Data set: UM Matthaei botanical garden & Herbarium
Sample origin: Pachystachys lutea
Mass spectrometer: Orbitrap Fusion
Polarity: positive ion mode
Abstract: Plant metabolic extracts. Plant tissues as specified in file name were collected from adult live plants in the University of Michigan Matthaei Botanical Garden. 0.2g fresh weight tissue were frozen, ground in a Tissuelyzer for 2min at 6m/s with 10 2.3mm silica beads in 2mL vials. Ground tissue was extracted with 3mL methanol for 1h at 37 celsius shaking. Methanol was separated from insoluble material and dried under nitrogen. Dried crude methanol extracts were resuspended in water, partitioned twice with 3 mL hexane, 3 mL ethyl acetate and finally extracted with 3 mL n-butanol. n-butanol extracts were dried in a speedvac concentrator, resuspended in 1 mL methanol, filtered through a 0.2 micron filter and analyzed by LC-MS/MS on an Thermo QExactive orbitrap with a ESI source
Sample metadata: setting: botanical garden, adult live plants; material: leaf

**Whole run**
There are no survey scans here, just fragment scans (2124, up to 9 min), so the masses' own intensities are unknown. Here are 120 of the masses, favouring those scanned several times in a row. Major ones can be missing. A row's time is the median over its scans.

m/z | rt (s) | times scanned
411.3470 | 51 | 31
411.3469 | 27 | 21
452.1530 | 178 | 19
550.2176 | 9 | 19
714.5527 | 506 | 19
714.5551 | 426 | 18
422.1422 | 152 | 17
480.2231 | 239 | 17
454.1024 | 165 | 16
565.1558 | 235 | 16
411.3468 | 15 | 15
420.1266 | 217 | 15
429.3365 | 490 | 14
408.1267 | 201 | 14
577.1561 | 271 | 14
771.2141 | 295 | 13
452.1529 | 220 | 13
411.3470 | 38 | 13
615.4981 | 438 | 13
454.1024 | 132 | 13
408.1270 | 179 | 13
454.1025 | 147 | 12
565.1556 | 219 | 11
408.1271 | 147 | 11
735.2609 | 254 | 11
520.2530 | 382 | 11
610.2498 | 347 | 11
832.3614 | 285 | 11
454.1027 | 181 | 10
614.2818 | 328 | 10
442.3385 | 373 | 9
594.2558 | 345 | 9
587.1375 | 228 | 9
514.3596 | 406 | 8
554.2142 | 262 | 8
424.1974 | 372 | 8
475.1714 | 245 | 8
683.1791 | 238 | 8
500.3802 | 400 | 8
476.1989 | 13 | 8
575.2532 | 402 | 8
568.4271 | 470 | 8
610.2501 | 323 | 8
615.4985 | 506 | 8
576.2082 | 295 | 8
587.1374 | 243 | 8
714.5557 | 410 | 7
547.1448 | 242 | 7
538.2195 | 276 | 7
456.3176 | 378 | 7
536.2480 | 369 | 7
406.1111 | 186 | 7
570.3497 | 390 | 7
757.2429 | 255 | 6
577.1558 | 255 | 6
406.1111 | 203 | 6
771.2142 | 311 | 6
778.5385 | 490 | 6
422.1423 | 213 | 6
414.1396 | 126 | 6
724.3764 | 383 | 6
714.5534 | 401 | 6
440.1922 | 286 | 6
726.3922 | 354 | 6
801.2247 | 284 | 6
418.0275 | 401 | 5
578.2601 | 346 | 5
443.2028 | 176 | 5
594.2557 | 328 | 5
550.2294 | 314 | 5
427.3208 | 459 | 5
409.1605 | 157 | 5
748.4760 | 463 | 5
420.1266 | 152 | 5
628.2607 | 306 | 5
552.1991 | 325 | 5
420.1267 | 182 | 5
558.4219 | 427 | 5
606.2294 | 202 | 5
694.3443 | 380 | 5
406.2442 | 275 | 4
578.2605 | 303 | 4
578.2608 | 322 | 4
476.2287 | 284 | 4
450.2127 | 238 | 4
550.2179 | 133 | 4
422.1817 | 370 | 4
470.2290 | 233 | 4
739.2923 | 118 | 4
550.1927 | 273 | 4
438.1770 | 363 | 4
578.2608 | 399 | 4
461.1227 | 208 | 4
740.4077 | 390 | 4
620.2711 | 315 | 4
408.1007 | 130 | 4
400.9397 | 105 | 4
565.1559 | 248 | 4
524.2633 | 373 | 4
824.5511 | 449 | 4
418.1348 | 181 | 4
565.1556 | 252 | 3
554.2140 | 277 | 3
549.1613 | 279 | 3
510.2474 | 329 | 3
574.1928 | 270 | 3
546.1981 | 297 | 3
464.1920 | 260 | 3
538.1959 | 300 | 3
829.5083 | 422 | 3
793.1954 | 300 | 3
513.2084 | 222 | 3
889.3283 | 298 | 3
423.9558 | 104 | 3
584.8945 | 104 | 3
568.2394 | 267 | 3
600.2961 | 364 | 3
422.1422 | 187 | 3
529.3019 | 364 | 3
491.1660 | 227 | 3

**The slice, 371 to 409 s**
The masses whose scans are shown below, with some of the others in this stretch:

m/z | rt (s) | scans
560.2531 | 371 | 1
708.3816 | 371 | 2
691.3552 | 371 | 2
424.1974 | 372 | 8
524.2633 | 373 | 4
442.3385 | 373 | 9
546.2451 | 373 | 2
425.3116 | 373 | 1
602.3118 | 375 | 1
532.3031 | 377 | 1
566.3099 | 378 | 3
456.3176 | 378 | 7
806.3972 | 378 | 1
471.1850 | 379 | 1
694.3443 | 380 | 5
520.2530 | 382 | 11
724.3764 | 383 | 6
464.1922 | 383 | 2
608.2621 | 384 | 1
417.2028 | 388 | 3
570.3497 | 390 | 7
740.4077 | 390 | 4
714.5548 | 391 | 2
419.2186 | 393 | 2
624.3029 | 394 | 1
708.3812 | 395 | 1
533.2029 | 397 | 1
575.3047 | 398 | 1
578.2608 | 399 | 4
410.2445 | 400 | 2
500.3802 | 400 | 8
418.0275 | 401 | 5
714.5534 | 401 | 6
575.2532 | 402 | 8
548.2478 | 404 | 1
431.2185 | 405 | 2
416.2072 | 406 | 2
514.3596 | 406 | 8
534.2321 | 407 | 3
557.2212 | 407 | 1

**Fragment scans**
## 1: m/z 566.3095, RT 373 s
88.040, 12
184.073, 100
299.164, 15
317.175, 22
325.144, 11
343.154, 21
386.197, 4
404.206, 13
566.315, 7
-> Low-mass fragments fit 88.040 C3H6NO2+. Ranked ion formulas (unconfirmed): C31H45NNaO7+ 0.11. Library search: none.

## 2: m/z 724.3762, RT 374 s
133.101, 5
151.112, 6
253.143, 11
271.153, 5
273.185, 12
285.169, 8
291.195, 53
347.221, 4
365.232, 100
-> Tentative composition C33H58NO16+. This scan alone may not settle the call.
Peak assignments: m/z 133.101 C10H13+ | m/z 151.112 C10H15O+ | m/z 253.143 C14H21O4+ | m/z 271.153 C14H23O5+ | m/z 273.185 C18H25O2+ | m/z 285.169 C15H25O5+ | m/z 291.195 C18H27O3+ | m/z 347.221 C21H31O4+ | m/z 365.232 C21H33O5+

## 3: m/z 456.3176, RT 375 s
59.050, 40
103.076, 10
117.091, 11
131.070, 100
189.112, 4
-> C21H46NO9+; most likely C21H42O9 as [M+NH4]+. No structure assigned. Likely class: Organooxygen compounds.
Structure candidates for C21H42O9 [M+NH4]+, most likely first: CC(O)COC(C)COC(C)COC(C)COC(C)COC(C)COC(C)C(=O)O (in silico): 15% | CC(O)COC(C)COC(C)COC(C)COC(C)COC(C)COCCC(=O)O: 5% | other: 80%
Peak assignments: m/z 59.050 C3H7O+ | m/z 103.076 C5H11O2+ | m/z 117.091 C6H13O2+ | m/z 131.070 C6H11O3+ | m/z 189.112 C9H17O4+

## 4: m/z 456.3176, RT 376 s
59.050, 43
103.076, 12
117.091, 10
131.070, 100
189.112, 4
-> C21H46NO9+; most likely C21H42O9 as [M+NH4]+. No structure assigned. Likely class: Organooxygen compounds.
Structure candidates for C21H42O9 [M+NH4]+, most likely first: CC(O)COC(C)COC(C)COC(C)COC(C)COC(C)COC(C)C(=O)O (in silico): 15% | CC(O)COC(C)COC(C)COC(C)COC(C)COC(C)COCCC(=O)O: 5% | other: 80%
Peak assignments: m/z 59.050 C3H7O+ | m/z 103.076 C5H11O2+ | m/z 117.091 C6H13O2+ | m/z 131.070 C6H11O3+ | m/z 189.112 C9H17O4+

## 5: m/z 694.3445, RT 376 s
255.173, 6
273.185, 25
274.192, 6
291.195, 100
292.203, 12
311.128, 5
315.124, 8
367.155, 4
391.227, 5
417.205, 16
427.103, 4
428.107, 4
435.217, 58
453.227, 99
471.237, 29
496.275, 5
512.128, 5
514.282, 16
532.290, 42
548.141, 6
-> Tentative composition C35H52NO13+.
Peak assignments: m/z 273.185 C18H25O2+ | m/z 291.195 C18H27O3+ | m/z 292.203 C18H28O3+• | m/z 311.128 C19H19O4+ | m/z 315.124 C18H19O5+ | m/z 367.155 C22H23O5+ | m/z 391.227 C26H31O3+ | m/z 453.227 C27H33O6+ | m/z 471.237 C27H35O7+ | m/z 496.275 C22H42NO11+ | m/z 514.282 C29H40NO7+ | m/z 532.290 C29H42NO8+

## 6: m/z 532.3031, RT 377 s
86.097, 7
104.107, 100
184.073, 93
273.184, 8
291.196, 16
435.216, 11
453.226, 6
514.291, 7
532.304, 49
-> Probably PC 18:3, C26H46NO8P, as [M+H]+.
Peak assignments: m/z 86.097 C5H12N+ | m/z 104.107 C5H14NO+ | m/z 184.073 C5H15NO4P+ | m/z 273.184 C18H25O2+ | m/z 291.196 C18H27O3+ | m/z 435.216 C20H36O8P+ loss of C6H11N | m/z 532.304 precursor

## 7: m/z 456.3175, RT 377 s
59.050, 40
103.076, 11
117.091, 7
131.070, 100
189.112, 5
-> C21H46NO9+; most likely C21H42O9 as [M+NH4]+. No structure assigned. Likely class: Organooxygen compounds.
Structure candidates for C21H42O9 [M+NH4]+, most likely first: CC(O)COC(C)COC(C)COC(C)COC(C)COC(C)COC(C)C(=O)O (in silico): 15% | CC(O)COC(C)COC(C)COC(C)COC(C)COC(C)COCCC(=O)O: 5% | other: 80%
Peak assignments: m/z 59.050 C3H7O+ | m/z 103.076 C5H11O2+ | m/z 117.091 C6H13O2+ | m/z 131.070 C6H11O3+ | m/z 189.112 C9H17O4+

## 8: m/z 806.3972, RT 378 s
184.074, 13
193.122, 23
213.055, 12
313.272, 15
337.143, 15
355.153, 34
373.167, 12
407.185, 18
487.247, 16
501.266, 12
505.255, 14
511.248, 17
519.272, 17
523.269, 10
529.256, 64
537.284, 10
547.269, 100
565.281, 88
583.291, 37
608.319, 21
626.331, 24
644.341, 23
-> No formula scored well. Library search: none.

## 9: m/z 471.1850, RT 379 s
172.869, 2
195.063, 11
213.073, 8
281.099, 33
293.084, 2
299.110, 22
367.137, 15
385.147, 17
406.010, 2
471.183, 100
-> Likely CC(O)CC(=O)OC(C)CC(=O)OC(C)CC(=O)OC(C)CC(=O)OC(C)CC(=O)O (C20H32O11, [M+Na]+). Likely class: Carboxylic acids and derivatives.
Structure candidates for C20H32O11 [M+Na]+, most likely first: CC(O)CC(=O)OC(C)CC(=O)OC(C)CC(=O)OC(C)CC(=O)OC(C)CC(=O)O: 78% | other: 22%
Peak assignments: m/z 195.063 C8H12NaO4+ | m/z 213.073 C8H14NaO5+ | m/z 281.099 C12H18NaO6+ | m/z 293.084 C9H18NaO9+ | m/z 299.110 C12H20NaO7+ | m/z 367.137 C16H24NaO8+ | m/z 385.147 C16H26NaO9+ loss of C4H6O2 | m/z 471.183 precursor

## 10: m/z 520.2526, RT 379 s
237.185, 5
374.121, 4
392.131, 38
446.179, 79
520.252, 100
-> Ranked ion formulas (unconfirmed): C25H39NNaO9+ 0.54. Top candidate: [M+Na]+ of C25H39NO9. Assuming C25H39NNaO9+: assigned ions: 446.179 C21H29NNaO8+, 392.131 C17H23NNaO8+, 374.121 C17H21NNaO7+, 237.185 C15H25O2+. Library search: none.

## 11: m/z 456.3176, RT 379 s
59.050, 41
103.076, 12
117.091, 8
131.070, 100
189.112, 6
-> C21H46NO9+; most likely C21H42O9 as [M+NH4]+. No structure assigned. Likely class: Organooxygen compounds.
Structure candidates for C21H42O9 [M+NH4]+, most likely first: CC(O)COC(C)COC(C)COC(C)COC(C)COC(C)COC(C)C(=O)O (in silico): 15% | CC(O)COC(C)COC(C)COC(C)COC(C)COC(C)COCCC(=O)O: 5% | other: 80%
Peak assignments: m/z 59.050 C3H7O+ | m/z 103.076 C5H11O2+ | m/z 117.091 C6H13O2+ | m/z 131.070 C6H11O3+ | m/z 189.112 C9H17O4+

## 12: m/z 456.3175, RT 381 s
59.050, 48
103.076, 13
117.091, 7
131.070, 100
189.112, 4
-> C21H46NO9+; most likely C21H42O9 as [M+NH4]+. No structure assigned. Likely class: Organooxygen compounds.
Structure candidates for C21H42O9 [M+NH4]+, most likely first: CC(O)COC(C)COC(C)COC(C)COC(C)COC(C)COC(C)C(=O)O (in silico): 15% | CC(O)COC(C)COC(C)COC(C)COC(C)COC(C)COCCC(=O)O: 5% | other: 80%
Peak assignments: m/z 59.050 C3H7O+ | m/z 103.076 C5H11O2+ | m/z 117.091 C6H13O2+ | m/z 131.070 C6H11O3+ | m/z 189.112 C9H17O4+

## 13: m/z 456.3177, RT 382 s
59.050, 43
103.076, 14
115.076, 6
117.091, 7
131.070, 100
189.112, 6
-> C21H46NO9+; most likely C21H42O9 as [M+NH4]+. No structure assigned. Likely class: Organooxygen compounds.
Structure candidates for C21H42O9 [M+NH4]+, most likely first: CC(O)COC(C)COC(C)COC(C)COC(C)COC(C)COC(C)C(=O)O (in silico): 15% | CC(O)COC(C)COC(C)COC(C)COC(C)COC(C)COCCC(=O)O: 5% | other: 80%
Peak assignments: m/z 59.050 C3H7O+ | m/z 103.076 C5H11O2+ | m/z 115.076 C6H11O2+ | m/z 117.091 C6H13O2+ | m/z 131.070 C6H11O3+ | m/z 189.112 C9H17O4+

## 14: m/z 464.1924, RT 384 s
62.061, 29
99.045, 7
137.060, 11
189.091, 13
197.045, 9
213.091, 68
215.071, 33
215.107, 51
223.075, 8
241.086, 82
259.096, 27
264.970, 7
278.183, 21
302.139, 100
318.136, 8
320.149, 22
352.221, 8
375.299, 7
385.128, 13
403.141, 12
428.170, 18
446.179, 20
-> The ion is C23H30NO9+.
Peak assignments: m/z 62.061 C2H8NO+ | m/z 99.045 C5H7O2+ | m/z 137.060 C8H9O2+ | m/z 189.091 C12H13O2+ | m/z 197.045 C9H9O5+ | m/z 213.091 C14H13O2+ | m/z 215.071 C13H11O3+ | m/z 215.107 C14H15O2+ | m/z 241.086 C15H13O3+ | m/z 259.096 C15H15O4+ | m/z 302.139 C17H20NO4+ | m/z 320.149 C17H22NO5+ | m/z 385.128 C21H21O7+ | m/z 403.141 C21H23O8+ loss of C2H7NO | m/z 428.170 C23H26NO7+ loss of 2 H2O

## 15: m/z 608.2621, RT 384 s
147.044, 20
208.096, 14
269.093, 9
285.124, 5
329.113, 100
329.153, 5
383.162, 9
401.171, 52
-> C27H41F3N3O7S+; most likely C27H40F3N3O7S as [M+H]+. No structure assigned.
Structure candidates for C27H40F3N3O7S [M+H]+, most likely first: CC1CN(C(C)COS(=O)(=O)O)C(=O)c2cc(NC(=O)CCC(F)(F)F)ccc2OC1CN(C)CC1CCCCC1 (in silico): 19% | other: 81%
Peak assignments: m/z 147.044 C9H7O2+ | m/z 208.096 C9H16F2NS+

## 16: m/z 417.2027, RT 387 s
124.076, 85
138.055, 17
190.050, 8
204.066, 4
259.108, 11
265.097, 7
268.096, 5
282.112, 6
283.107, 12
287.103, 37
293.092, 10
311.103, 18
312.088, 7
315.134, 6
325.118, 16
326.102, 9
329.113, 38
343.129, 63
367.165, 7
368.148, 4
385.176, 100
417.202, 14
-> C22H29N2O6+; most likely C22H28N2O6 as [M+H]+. No structure assigned.
Peak assignments: m/z 124.076 C7H10NO+ | m/z 138.055 C7H8NO2+ | m/z 190.050 C10H8NO3+ | m/z 204.066 C11H10NO3+ | m/z 259.108 C14H15N2O3+ | m/z 282.112 C17H16NO3+ | m/z 287.103 C15H15N2O4+ | m/z 315.134 C17H19N2O4+ | m/z 329.113 C17H17N2O5+ loss of C5H12O | m/z 343.129 C18H19N2O5+ loss of C4H10O | m/z 367.165 C21H23N2O4+ | m/z 368.148 C21H22NO5+ | m/z 385.176 C21H25N2O5+ loss of CH4O | m/z 417.202 precursor

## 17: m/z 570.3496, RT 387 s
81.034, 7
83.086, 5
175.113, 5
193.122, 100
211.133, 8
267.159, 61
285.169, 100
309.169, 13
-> Low-mass fragments fit 83.086 C6H11+, 81.034 C5H5O+. No formula scored well. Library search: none.

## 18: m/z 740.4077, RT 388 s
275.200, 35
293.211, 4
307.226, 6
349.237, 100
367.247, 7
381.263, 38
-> C34H62NO16+; most likely C34H58O16 as [M+NH4]+. No structure assigned.
Peak assignments: m/z 275.200 C18H27O2+ | m/z 293.211 C18H29O3+ | m/z 349.237 C21H33O4+ | m/z 367.247 C21H35O5+ | m/z 381.263 C22H37O5+

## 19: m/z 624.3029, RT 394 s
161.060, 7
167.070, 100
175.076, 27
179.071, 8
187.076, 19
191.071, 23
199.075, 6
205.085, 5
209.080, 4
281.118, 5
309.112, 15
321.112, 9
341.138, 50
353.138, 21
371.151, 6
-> C31H46NO12+; most likely C31H42O12 as [M+NH4]+. No structure assigned.
Structure candidates for C31H42O12 [M+NH4]+, most likely first: CCCCOCC=Cc1cc(OC)c2c(c1)C(COC1OC(CO)C(O)C(O)C1O)C(c1cc(OC)c(O)c(OC)c1)O2 (in silico): 12% | CCCCOCC=Cc1cc(OC)c2c(c1)C(CO)C(c1cc(OC)c(OC3OC(CO)C(O)C(O)C3O)c(OC)c1)O2 (in silico): 5% | other: 83%
Peak assignments: m/z 161.060 C10H9O2+ | m/z 167.070 C9H11O3+ | m/z 175.076 C11H11O2+ | m/z 179.071 C10H11O3+ | m/z 187.076 C12H11O2+ | m/z 191.071 C11H11O3+ | m/z 199.075 C13H11O2+ | m/z 205.085 C12H13O3+ | m/z 209.080 C11H13O4+ | m/z 281.118 C18H17O3+ | m/z 309.112 C19H17O4+ | m/z 321.112 C20H17O4+ | m/z 341.138 C20H21O5+

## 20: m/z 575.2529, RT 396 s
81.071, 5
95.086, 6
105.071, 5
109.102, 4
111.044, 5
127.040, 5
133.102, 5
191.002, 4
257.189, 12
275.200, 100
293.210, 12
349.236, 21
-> Formula C29H31FN8O4 ([M+H]+), rings plus double bonds: 18. No structure assigned.
Peak assignments: m/z 95.086 C7H11+ | m/z 109.102 C8H13+

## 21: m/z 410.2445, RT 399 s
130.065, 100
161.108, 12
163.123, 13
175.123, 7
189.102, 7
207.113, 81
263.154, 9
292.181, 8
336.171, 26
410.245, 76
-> C24H32N3O3+; most likely C24H31N3O3 as [M+H]+. No structure assigned.
Peak assignments: m/z 130.065 C9H8N+ | m/z 161.108 C10H13N2+ | m/z 163.123 C10H15N2+ | m/z 175.123 C11H15N2+ | m/z 189.102 C11H13N2O+ | m/z 207.113 C11H15N2O2+ | m/z 263.154 C18H19N2+ | m/z 292.181 C19H22N3+ | m/z 336.171 C20H22N3O2+ loss of C4H10O | m/z 410.245 precursor

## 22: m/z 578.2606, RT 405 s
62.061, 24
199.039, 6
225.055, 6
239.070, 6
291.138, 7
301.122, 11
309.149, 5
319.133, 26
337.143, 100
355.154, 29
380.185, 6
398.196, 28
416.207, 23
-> Tentative composition C29H40NO11+.
Peak assignments: m/z 62.061 C2H8NO+ | m/z 199.039 C12H7O3+ | m/z 225.055 C14H9O3+ | m/z 239.070 C15H11O3+ | m/z 291.138 C20H19O2+ | m/z 301.122 C21H17O2+ | m/z 309.149 C20H21O3+ | m/z 337.143 C21H21O4+ | m/z 355.154 C21H23O5+ | m/z 380.185 C23H26NO4+ | m/z 398.196 C23H28NO5+ | m/z 416.207 C23H30NO6+

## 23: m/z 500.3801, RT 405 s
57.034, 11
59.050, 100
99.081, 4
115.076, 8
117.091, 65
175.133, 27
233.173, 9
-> Likely PPG (8), CC(O)COC(C)COC(C)COC(C)COC(C)COC(C)COC(C)COC(C)CO (C24H50O9, [M+NH4]+). Likely class: Organooxygen compounds.
Structure candidates for C24H50O9 [M+NH4]+, most likely first: PPG (8), CC(O)COC(C)COC(C)COC(C)COC(C)COC(C)COC(C)COC(C)CO: 72% | CC(O)COC(C)COC(C)COC(C)COCC(C)OCC(C)OCC(C)OCC(C)O: 6% | other: 22%
Peak assignments: m/z 57.034 C3H5O+ | m/z 59.050 C3H7O+ | m/z 99.081 C6H11O+ | m/z 115.076 C6H11O2+ | m/z 117.091 C6H13O2+ | m/z 175.133 C9H19O3+

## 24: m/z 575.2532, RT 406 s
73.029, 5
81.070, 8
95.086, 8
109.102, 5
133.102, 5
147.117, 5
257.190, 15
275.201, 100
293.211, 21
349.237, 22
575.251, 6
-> Low-mass fragments fit 147.117 C11H15+, 133.102 C10H13+, 95.086 C7H11+, 81.070 C6H9+. Ranked ion formulas (unconfirmed): C27H43O11S+ 0.39. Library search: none.

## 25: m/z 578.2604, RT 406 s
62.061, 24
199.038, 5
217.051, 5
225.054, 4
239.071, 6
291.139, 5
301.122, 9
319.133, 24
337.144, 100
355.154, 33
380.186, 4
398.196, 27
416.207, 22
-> Tentative composition C29H40NO11+.
Peak assignments: m/z 62.061 C2H8NO+ | m/z 199.038 C12H7O3+ | m/z 225.054 C14H9O3+ | m/z 239.071 C15H11O3+ | m/z 291.139 C20H19O2+ | m/z 301.122 C21H17O2+ | m/z 337.144 C21H21O4+ | m/z 355.154 C21H23O5+ | m/z 380.186 C23H26NO4+ | m/z 398.196 C23H28NO5+ | m/z 416.207 C23H30NO6+

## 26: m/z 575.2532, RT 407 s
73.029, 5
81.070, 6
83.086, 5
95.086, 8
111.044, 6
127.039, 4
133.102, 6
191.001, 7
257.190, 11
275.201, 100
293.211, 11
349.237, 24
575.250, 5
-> Low-mass fragments fit 133.102 C10H13+, 111.044 C6H7O2+, 95.086 C7H11+, 81.070 C6H9+. Ranked ion formulas (unconfirmed): C27H43O11S+ 0.29. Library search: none.

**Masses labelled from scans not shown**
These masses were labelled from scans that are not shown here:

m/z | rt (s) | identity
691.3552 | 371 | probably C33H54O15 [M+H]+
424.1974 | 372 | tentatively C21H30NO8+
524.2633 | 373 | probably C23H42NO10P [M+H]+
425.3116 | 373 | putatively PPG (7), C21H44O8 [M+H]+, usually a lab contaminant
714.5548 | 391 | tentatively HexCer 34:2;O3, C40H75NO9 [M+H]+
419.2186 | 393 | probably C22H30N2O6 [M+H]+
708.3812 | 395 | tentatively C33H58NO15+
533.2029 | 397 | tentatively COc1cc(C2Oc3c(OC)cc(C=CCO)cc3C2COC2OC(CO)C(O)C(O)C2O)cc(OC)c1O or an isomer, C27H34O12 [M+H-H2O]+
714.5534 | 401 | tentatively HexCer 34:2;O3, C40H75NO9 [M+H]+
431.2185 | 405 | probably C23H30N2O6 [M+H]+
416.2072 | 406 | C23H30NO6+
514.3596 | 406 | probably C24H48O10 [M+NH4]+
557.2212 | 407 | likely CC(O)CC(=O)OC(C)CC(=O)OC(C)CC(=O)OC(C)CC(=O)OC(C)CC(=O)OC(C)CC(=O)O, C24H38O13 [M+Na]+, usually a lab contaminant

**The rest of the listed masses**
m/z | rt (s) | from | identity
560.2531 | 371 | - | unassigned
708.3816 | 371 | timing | probably [M+NH4]+ of the molecule that gives 691.3552 (C33H54O15)
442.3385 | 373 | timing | probably [M+NH4]+ of the molecule that gives 425.3116 (putatively PPG (7)), usually a lab contaminant
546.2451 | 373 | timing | probably [M+Na]+ of the molecule that gives 524.2633 (C23H42NO10P)
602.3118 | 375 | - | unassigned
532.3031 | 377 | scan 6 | likely PC 18:3, C26H46NO8P [M+H]+
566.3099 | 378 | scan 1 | unassigned
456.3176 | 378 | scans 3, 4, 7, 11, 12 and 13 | probably C21H42O9 [M+NH4]+
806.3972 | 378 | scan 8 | unassigned
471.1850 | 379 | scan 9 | likely CC(O)CC(=O)OC(C)CC(=O)OC(C)CC(=O)OC(C)CC(=O)OC(C)CC(=O)O, C20H32O11 [M+Na]+
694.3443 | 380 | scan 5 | tentatively C35H52NO13+
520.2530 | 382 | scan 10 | unassigned
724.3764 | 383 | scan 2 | tentatively C33H58NO16+
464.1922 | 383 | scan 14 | C23H30NO9+
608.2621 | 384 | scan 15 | probably C27H40F3N3O7S [M+H]+
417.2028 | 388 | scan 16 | probably C22H28N2O6 [M+H]+
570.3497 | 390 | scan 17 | unassigned
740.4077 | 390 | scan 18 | probably C34H58O16 [M+NH4]+
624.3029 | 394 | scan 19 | probably C31H42O12 [M+NH4]+
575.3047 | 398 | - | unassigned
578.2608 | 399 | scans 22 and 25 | tentatively C29H40NO11+
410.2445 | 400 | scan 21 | probably C24H31N3O3 [M+H]+
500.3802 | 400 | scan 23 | likely PPG (8), C24H50O9 [M+NH4]+, usually a lab contaminant
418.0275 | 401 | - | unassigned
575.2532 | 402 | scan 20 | probably C29H31FN8O4 [M+H]+
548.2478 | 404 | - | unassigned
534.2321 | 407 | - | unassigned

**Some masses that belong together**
- At 371 s, 2 masses probably come from one molecule, C33H54O15: 691.3552 [M+H]+ and 708.3816 [M+NH4]+.
- At 373 s, 2 masses probably come from one molecule, C23H42NO10P: 524.2633 [M+H]+ and 546.2451 [M+Na]+.
- At 373 s, 2 masses probably come from one molecule, putatively PPG (7) (C21H44O8), usually a lab contaminant: 425.3116 [M+H]+ and 442.3385 [M+NH4]+.